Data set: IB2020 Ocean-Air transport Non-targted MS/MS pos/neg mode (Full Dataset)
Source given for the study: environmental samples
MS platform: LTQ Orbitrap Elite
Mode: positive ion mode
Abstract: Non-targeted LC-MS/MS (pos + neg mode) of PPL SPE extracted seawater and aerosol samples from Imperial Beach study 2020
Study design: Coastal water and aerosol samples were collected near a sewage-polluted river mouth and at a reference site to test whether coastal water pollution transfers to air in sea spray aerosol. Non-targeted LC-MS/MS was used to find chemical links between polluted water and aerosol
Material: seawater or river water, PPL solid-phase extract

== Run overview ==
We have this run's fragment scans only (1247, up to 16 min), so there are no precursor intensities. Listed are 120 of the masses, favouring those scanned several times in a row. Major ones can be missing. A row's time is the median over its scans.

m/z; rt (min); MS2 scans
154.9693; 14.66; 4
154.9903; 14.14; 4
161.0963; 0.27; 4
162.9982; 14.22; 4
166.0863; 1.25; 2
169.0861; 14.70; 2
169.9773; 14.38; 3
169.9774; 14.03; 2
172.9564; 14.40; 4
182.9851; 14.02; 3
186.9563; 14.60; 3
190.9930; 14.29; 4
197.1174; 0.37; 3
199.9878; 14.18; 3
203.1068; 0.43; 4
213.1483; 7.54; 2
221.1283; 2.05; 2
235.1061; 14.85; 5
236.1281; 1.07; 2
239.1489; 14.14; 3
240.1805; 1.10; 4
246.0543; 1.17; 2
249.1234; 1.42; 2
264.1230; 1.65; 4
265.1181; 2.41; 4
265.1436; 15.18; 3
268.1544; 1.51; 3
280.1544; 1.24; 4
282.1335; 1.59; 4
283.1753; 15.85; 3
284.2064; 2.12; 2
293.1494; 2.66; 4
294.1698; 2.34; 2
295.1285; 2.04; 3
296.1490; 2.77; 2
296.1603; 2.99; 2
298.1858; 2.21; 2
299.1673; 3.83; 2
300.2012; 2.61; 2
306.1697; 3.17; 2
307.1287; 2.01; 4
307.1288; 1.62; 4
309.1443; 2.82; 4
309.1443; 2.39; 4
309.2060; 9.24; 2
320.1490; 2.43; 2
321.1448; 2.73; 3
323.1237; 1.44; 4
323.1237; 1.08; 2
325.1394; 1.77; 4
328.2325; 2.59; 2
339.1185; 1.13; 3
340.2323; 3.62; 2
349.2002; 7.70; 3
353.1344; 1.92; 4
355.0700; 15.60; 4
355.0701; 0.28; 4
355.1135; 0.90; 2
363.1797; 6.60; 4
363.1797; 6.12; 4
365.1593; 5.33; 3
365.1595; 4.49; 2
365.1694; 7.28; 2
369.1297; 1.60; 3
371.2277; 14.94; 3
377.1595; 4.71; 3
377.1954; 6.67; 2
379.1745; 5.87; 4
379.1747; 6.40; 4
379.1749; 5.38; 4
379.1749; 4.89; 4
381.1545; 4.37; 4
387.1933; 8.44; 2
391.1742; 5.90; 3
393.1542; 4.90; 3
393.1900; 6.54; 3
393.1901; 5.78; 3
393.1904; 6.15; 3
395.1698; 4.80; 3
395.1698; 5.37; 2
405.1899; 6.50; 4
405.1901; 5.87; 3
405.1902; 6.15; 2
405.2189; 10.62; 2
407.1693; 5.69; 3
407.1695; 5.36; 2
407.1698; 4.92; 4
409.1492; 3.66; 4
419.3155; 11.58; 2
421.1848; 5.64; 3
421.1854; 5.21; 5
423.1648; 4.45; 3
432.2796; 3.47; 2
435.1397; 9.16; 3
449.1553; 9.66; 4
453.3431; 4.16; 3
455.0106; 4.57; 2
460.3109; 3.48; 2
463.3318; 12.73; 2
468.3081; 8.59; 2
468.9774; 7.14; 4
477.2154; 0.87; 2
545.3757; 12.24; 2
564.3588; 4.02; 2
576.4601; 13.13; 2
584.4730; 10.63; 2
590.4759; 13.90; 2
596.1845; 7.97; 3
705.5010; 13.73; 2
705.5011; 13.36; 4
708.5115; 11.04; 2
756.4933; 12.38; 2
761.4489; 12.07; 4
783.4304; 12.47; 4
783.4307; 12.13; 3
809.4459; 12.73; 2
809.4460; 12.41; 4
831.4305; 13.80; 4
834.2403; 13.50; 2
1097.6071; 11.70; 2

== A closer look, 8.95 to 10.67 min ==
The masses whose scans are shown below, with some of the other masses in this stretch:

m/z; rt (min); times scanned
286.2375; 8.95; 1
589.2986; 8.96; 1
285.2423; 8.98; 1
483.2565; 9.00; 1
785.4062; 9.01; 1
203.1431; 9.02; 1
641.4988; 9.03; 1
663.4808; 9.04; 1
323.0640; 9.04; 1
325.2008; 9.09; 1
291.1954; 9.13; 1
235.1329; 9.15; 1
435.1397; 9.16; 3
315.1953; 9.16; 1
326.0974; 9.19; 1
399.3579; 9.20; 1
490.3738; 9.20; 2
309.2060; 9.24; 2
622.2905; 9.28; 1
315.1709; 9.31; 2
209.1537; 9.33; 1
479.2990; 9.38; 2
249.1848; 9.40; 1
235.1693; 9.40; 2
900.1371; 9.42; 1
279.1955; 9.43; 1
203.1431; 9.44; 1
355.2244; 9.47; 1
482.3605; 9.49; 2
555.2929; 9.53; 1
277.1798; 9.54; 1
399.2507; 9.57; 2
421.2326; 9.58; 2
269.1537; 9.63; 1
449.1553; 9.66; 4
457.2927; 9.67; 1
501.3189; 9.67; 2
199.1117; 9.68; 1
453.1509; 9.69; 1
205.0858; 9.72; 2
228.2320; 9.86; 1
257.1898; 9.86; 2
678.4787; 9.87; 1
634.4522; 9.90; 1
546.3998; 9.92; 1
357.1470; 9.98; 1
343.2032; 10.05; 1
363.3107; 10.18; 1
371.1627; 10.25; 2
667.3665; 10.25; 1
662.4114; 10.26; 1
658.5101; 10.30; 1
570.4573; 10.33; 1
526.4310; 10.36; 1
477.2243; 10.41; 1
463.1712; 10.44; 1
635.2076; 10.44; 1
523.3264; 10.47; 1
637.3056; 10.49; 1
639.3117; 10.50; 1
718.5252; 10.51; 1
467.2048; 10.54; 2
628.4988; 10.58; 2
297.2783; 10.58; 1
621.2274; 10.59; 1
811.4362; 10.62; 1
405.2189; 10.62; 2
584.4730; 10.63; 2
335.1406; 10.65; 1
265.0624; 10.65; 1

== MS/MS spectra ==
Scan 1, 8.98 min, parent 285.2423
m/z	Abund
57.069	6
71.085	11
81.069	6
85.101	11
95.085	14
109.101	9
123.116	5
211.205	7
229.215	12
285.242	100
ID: Ion formula C17H33O3+; adduct and structure open. (p = 1.00).
Annotated peaks: 57.069 = C4H9+; 71.085 = C5H11+; 81.069 = C6H9+; 85.101 = C6H13+; 95.085 = C7H11+; 109.101 = C8H13+; 123.116 = C9H15+; 211.205 = C14H27O+ (C3H6O2 lost); 229.215 = C14H29O2+ (C3H4O lost); 285.242 = precursor

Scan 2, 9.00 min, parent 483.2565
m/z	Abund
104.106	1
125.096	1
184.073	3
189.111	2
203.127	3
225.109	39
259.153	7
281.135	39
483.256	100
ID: C23H40NaO9+; most likely C23H40O9 as [M+Na]+. No structure assigned. (p = 0.98). Likely class: Glycerolipids.
Annotated peaks: 189.111 = C9H17O4+; 203.127 = C10H19O4+; 225.109 = C10H18NaO4+; 259.153 = C13H23O5+; 281.135 = C13H22NaO5+; 483.256 = precursor

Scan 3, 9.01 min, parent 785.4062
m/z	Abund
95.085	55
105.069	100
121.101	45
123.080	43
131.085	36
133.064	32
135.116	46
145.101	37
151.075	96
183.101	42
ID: Fragments with one fitting formula: 145.101 C11H13+, 135.116 C10H15+, 131.085 C10H11+, 123.080 C8H11O+, 121.101 C9H13+, 105.069 C8H9+, 95.085 C7H11+. No formula scored well. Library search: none.

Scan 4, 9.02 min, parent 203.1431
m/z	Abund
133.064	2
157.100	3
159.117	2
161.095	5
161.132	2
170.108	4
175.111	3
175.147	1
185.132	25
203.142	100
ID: Ion formula C14H19O+; adduct and structure open. (p = 1.00).
Annotated peaks: 133.064 = C9H9O+ (C5H10 lost); 157.100 = C12H13+ (C2H6O lost); 159.117 = C12H15+ (C2H4O lost); 161.095 = C11H13O+ (C3H6 lost); 161.132 = C12H17+ (C2H2O lost); 170.108 = C13H14+•; 175.111 = C12H15O+ (C2H4 lost); 175.147 = C13H19+ (CO lost); 185.132 = C14H17+ (H2O lost); 203.142 = precursor

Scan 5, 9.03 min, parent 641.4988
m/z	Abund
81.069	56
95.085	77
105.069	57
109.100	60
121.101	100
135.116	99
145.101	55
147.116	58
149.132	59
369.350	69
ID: C37H69O8+; most likely C37H68O8 as [M+H]+. No structure assigned. (p = 0.87).
Annotated peaks: 81.069 = C6H9+; 95.085 = C7H11+; 105.069 = C8H9+; 109.100 = C8H13+; 121.101 = C9H13+; 135.116 = C10H15+; 145.101 = C11H13+; 147.116 = C11H15+; 149.132 = C11H17+

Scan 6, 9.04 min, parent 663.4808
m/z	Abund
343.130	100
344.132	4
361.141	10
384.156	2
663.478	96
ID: Appears at about the same time as scan 5, and together they fit one molecule, C37H68O8, as [M+H]+ there and [M+Na]+ here. That would make the ion C37H68NaO8+.

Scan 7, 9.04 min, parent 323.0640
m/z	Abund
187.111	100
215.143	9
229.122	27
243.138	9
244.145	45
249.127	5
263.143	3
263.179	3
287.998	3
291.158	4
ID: Tentative composition C16H20BrO2+. (p = 0.60).
Chance of each structure for C16H19BrO2 [M+H]+: 18% 6-bromo-2,3-dimethoxy-7-methyl-1-propylnaphthalene, CCCc1c(OC)c(OC)cc2cc(Br)c(C)cc12; 11% COc1cc(C)c(Br)cc1C1(C)CCC(=O)C=C1C; 6% CCC12CC(Br)C(=O)CC1CCc1cc(O)ccc12; 65% other
Annotated peaks: 187.111 = C13H15O+; 215.143 = C15H19O+; 229.122 = C15H17O2+ (CH3Br lost); 243.138 = C16H19O2+ (HBr lost); 244.145 = C16H20O2+•

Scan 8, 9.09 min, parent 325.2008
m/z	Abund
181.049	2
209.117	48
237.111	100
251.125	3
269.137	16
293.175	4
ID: Tentative composition C18H29O5+. (p = 0.84).
Annotated peaks: 209.117 = C12H17O3+; 237.111 = C13H17O4+ (C5H12O lost); 269.137 = C14H21O5+ (C4H8 lost)

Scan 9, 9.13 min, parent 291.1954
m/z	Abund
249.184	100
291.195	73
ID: Ion formula C18H27O3+; adduct and structure open. (p = 1.00).
Annotated peaks: 249.184 = C16H25O2+ (C2H2O lost); 291.195 = precursor

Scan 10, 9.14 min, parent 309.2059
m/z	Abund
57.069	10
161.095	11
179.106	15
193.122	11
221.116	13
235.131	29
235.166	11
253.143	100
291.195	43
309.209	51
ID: Ion formula C18H29O4+; adduct and structure open. (p = 0.98).
Annotated peaks: 57.069 = C4H9+; 161.095 = C11H13O+; 179.106 = C11H15O2+; 193.122 = C12H17O2+; 221.116 = C13H17O3+ (C5H12O lost); 235.131 = C14H19O3+ (C4H10O lost); 253.143 = C14H21O4+ (C4H8 lost); 291.195 = C18H27O3+ (H2O lost)

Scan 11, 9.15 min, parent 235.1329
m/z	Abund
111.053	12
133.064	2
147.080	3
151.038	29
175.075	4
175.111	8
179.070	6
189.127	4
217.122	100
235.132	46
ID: Ion formula C14H19O3+; adduct and structure open. (p = 1.00).
Annotated peaks: 151.038 = C8H7O3+ (C6H12 lost); 175.075 = C11H11O2+ (C3H8O lost); 175.111 = C12H15O+ (C2H4O2 lost); 179.070 = C10H11O3+ (C4H8 lost); 189.127 = C13H17O+ (CH2O2 lost); 217.122 = C14H17O2+ (H2O lost); 235.132 = precursor

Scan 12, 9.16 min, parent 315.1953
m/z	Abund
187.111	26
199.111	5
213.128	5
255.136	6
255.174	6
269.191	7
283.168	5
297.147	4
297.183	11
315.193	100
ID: Ion formula C20H27O3+; adduct and structure open. (p = 1.00). Likely class: Prenol lipids.
Annotated peaks: 187.111 = C13H15O+; 199.111 = C14H15O+; 255.136 = C17H19O2+ (C3H8O lost); 255.174 = C18H23O+ (C2H4O2 lost); 283.168 = C19H23O2+ (CH4O lost); 297.183 = C20H25O2+ (H2O lost); 315.193 = precursor

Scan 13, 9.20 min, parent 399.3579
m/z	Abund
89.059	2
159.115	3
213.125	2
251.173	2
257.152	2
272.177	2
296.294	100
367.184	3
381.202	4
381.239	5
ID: Tentatively pendecamaine, CCCCCCCCCCCCCCCC(=O)NCCC[N+](C)(C)CC(=O)[O-] or a related isomer (C23H46N2O3, [M+H]+). (p = 0.59). Likely class: Carboxylic acids and derivatives.
Annotated peaks: 296.294 = C19H38NO+

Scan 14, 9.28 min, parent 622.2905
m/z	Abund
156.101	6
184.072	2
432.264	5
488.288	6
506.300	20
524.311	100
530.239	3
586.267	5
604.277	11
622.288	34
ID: Neutral losses: H2O to 604.277, H3PO4 to 524.311. Ranked ion formulas (unconfirmed): C33H46NNaO7P+ 0.54. Top candidate: [M+Na]+ of C33H46NO7P. If C33H46NNaO7P+: fragment formulas: 604.277 C33H44NNaO6P+, 524.311 C33H43NNaO3+, 156.101 C8H14NO2+. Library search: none.

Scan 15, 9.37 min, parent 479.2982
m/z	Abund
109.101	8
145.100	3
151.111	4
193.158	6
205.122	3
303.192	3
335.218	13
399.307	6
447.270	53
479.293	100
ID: Neutral losses: CH4O to 447.270. Fragments with one fitting formula: 151.111 C10H15O+, 145.100 C11H13+, 109.101 C8H13+. No formula scored well. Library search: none.

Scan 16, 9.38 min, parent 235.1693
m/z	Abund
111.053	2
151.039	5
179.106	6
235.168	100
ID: C15H23O2+; most likely C15H22O2 as [M+H]+. No structure assigned.

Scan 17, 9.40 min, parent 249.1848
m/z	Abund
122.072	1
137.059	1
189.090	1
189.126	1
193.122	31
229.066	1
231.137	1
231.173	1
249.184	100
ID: Ion formula C16H25O2+; adduct and structure open. (p = 1.00).
Annotated peaks: 189.126 = C13H17O+ (C3H8O lost); 193.122 = C12H17O2+ (C4H8 lost); 249.184 = precursor

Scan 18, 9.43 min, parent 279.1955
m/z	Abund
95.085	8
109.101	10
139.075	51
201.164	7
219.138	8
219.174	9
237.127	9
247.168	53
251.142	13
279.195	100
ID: Ion formula C17H27O3+; adduct and structure open. (p = 0.99).
Chance of each structure for C17H26O3 [M+H]+: 14% C=C(C)C1C(C(=O)OC)C(C)C2(O)CCC=CCC12C; 9% COC(=O)CC1=C(C)C(=O)CC2C(C)(C)CCCC12C; 6% C=CCCC(C(=O)OC)C1CCC(=O)C1(C)CC(=C)C; 71% other
Annotated peaks: 95.085 = C7H11+; 109.101 = C8H13+; 139.075 = C8H11O2+; 201.164 = C15H21+ (C2H6O3 lost); 219.138 = C14H19O2+ (C3H8O lost); 219.174 = C15H23O+ (C2H4O2 lost); 247.168 = C16H23O2+ (CH4O lost); 279.195 = precursor

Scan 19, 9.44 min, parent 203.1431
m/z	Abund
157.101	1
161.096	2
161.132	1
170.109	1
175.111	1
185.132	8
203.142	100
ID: Ion formula C14H19O+; adduct and structure open. (p = 1.00).
Annotated peaks: 157.101 = C12H13+ (C2H6O lost); 161.096 = C11H13O+ (C3H6 lost); 161.132 = C12H17+ (C2H2O lost); 175.111 = C12H15O+ (C2H4 lost); 185.132 = C14H17+ (H2O lost); 203.142 = precursor

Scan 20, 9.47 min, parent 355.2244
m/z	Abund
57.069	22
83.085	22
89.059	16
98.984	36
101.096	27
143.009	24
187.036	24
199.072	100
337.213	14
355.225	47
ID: C16H36O6P+; most likely C16H35O6P as [M+H]+. No structure assigned. (p = 0.90). Likely class: Organic phosphoric acids and derivatives.
Chance of each structure for C16H35O6P [M+H]+: 22% CCCCOCCOP(=O)(OCCCC)OCCOCCCC (in silico); 78% other
Annotated peaks: 57.069 = C4H9+; 83.085 = C6H11+; 89.059 = C4H9O2+; 98.984 = H4O4P+; 101.096 = C6H13O+; 143.009 = C2H8O5P+; 187.036 = C4H12O6P+; 199.072 = C6H16O5P+; 337.213 = C16H34O5P+ (H2O lost); 355.225 = precursor

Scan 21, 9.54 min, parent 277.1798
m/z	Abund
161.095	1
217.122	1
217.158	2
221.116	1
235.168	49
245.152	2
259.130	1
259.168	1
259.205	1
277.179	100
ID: Ion formula C17H25O3+; adduct and structure open. (p = 0.99).
Annotated peaks: 235.168 = C15H23O2+ (C2H2O lost); 245.152 = C16H21O2+ (CH4O lost); 277.179 = precursor

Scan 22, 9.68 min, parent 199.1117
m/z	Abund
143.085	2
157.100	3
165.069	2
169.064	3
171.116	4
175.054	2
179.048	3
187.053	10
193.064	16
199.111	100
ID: Tentative composition C14H15O+. Possibly formed in the source.

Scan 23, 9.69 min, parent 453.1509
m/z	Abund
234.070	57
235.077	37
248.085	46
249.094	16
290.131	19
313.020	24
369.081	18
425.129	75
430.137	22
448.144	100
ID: No formula scored well. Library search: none.

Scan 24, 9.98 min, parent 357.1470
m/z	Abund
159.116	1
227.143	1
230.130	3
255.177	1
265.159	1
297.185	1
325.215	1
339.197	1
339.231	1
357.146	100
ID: Fragments with one fitting formula: 159.116 C12H15+. No formula scored well. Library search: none.

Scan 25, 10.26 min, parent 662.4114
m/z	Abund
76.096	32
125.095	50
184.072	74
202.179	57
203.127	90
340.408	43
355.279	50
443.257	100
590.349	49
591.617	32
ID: Fragments with one fitting formula: 125.095 C8H13O+. No formula scored well. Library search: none.

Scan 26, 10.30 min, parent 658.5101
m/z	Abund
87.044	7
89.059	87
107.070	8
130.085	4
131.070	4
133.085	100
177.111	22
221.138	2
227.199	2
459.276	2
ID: C33H72NO11+; most likely C33H68O11 as [M+NH4]+. No structure assigned. (p = 0.77). Likely class: Organooxygen compounds.
Chance of each structure for C33H68O11 [M+NH4]+: 23% C13-Alcohol-10-ethoxylate, CCCCCCCCCCCCCOCCOCCOCCOCCOCCOCCOCCOCCOCCOCCO; 20% CCCCCCCCCCCC(C)OCCOCCOCCOCCOCCOCCOCCOCCOCCOCCO; 5% CC(C)CCCCCCCCCCOCCOCCOCCOCCOCCOCCOCCOCCOCCOCCO; 52% other
Annotated peaks: 87.044 = C4H7O2+; 89.059 = C4H9O2+; 107.070 = C4H11O3+; 133.085 = C6H13O3+; 177.111 = C8H17O4+

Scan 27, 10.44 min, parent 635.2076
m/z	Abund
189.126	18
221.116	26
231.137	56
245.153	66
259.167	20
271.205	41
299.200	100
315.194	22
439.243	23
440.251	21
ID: No formula scored well. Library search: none.

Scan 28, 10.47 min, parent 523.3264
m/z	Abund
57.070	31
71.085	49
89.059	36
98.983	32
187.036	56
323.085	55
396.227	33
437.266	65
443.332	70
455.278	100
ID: C29H47O8+; most likely C29H46O8 as [M+H]+. No structure assigned. (p = 0.74).
Annotated peaks: 57.070 = C4H9+; 71.085 = C5H11+; 437.266 = C28H37O4+; 455.278 = C28H39O5+

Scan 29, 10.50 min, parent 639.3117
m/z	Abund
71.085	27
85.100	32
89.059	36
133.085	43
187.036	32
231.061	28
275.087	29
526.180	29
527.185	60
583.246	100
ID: Tentative composition C33H51O8P2+. What was isolated is the M+2 isotope of that ion.

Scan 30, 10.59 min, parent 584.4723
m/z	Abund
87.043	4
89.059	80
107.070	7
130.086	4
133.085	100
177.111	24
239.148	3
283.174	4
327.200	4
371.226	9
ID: Tentatively CCCCCCCCCCCCCCOCCOCCOCCOCCOCCOCCOCCOCCO or a related isomer (C30H62O9, [M+NH4]+). (p = 0.60). Likely class: Organooxygen compounds.
Annotated peaks: 87.043 = C4H7O2+; 89.059 = C4H9O2+; 107.070 = C4H11O3+; 133.085 = C6H13O3+; 177.111 = C8H17O4+; 371.226 = C16H35O9+

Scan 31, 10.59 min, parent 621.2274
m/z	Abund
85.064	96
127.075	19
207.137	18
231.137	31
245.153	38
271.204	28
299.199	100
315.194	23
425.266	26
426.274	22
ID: Fragments with one fitting formula: 127.075 C7H11O2+, 85.064 C5H9O+. No formula scored well. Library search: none.

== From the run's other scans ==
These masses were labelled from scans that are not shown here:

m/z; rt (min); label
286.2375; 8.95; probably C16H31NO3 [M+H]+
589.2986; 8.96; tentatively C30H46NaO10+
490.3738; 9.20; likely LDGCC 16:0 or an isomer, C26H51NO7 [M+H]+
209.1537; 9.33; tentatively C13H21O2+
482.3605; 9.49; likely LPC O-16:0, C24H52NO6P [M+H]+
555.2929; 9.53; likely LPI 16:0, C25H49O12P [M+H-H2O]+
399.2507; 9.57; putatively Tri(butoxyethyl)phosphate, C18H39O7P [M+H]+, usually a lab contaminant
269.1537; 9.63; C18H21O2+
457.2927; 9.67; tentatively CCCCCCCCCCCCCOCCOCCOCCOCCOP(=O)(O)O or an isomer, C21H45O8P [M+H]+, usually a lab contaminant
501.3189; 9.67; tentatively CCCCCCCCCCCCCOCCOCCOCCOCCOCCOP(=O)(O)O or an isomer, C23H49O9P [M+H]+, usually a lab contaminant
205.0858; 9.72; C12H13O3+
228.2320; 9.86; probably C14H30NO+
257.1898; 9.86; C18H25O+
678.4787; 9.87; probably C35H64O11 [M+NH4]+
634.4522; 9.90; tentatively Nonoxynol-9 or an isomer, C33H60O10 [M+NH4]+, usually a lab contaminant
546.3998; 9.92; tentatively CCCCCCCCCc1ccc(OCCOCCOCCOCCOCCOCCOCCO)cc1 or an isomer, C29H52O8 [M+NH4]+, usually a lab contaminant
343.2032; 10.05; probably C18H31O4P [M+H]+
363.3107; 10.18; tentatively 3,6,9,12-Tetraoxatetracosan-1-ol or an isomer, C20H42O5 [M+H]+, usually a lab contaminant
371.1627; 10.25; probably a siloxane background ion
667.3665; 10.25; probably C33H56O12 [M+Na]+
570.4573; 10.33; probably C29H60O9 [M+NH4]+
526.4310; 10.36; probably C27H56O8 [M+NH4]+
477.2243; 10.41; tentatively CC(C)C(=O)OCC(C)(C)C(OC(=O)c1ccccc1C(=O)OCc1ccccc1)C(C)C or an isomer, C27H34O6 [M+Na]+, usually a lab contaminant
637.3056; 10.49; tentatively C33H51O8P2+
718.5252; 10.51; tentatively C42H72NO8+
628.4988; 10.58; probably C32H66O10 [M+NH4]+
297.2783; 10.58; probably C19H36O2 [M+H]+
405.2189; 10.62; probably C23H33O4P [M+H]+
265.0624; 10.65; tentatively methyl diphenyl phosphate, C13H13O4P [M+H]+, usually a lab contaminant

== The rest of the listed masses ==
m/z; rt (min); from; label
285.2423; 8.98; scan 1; C17H33O3+
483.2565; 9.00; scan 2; probably C23H40O9 [M+Na]+
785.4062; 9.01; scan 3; unassigned
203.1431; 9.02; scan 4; C14H19O+
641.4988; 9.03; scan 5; probably C37H68O8 [M+H]+
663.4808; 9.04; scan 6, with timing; probably [M+Na]+ of the molecule that gives 641.4988 (C37H68O8)
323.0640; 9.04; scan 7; tentatively C16H20BrO2+
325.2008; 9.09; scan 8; tentatively C18H29O5+
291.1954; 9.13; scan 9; C18H27O3+
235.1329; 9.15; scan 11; C14H19O3+
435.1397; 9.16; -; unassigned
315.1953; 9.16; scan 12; C20H27O3+
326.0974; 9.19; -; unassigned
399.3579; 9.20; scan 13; tentatively pendecamaine or an isomer, C23H46N2O3 [M+H]+, usually a lab contaminant
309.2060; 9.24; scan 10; C18H29O4+
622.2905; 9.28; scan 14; unassigned
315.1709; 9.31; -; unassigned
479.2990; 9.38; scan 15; unassigned
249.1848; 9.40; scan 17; C16H25O2+
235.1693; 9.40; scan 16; probably C15H22O2 [M+H]+
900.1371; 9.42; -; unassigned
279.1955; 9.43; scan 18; C17H27O3+
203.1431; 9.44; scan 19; C14H19O+
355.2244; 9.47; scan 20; probably C16H35O6P [M+H]+
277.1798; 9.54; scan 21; C17H25O3+
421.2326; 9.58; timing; probably [M+Na]+ of the molecule that gives 399.2507 (putatively Tri(butoxyethyl)phosphate), usually a lab contaminant
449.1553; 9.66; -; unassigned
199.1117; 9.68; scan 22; tentatively C14H15O+
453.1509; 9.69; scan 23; unassigned
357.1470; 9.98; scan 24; unassigned
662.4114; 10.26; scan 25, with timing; probably [M+NH4]+ of the molecule that gives 667.3665 (C33H56O12)
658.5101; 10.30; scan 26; probably C33H68O11 [M+NH4]+
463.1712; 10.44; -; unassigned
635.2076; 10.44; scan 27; unassigned
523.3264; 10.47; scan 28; probably C29H46O8 [M+H]+
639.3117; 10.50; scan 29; perhaps an isotope peak of C33H51O8P2+
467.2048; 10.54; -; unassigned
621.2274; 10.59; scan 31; unassigned
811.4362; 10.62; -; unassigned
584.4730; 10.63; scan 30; tentatively CCCCCCCCCCCCCCOCCOCCOCCOCCOCCOCCOCCOCCO or an isomer, C30H62O9 [M+NH4]+, usually a lab contaminant
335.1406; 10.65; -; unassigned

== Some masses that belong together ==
- At 9.03 min, 2 masses probably come from one molecule, C37H68O8: 641.4988 [M+H]+ and 663.4808 [M+Na]+.
- At 9.57 min, 2 masses probably come from one molecule, putatively Tri(butoxyethyl)phosphate (C18H39O7P), usually a lab contaminant: 399.2507 [M+H]+ and 421.2326 [M+Na]+.
- At 10.25 min, 2 masses probably come from one molecule, C33H56O12: 667.3665 [M+Na]+ and 662.4114 [M+NH4]+.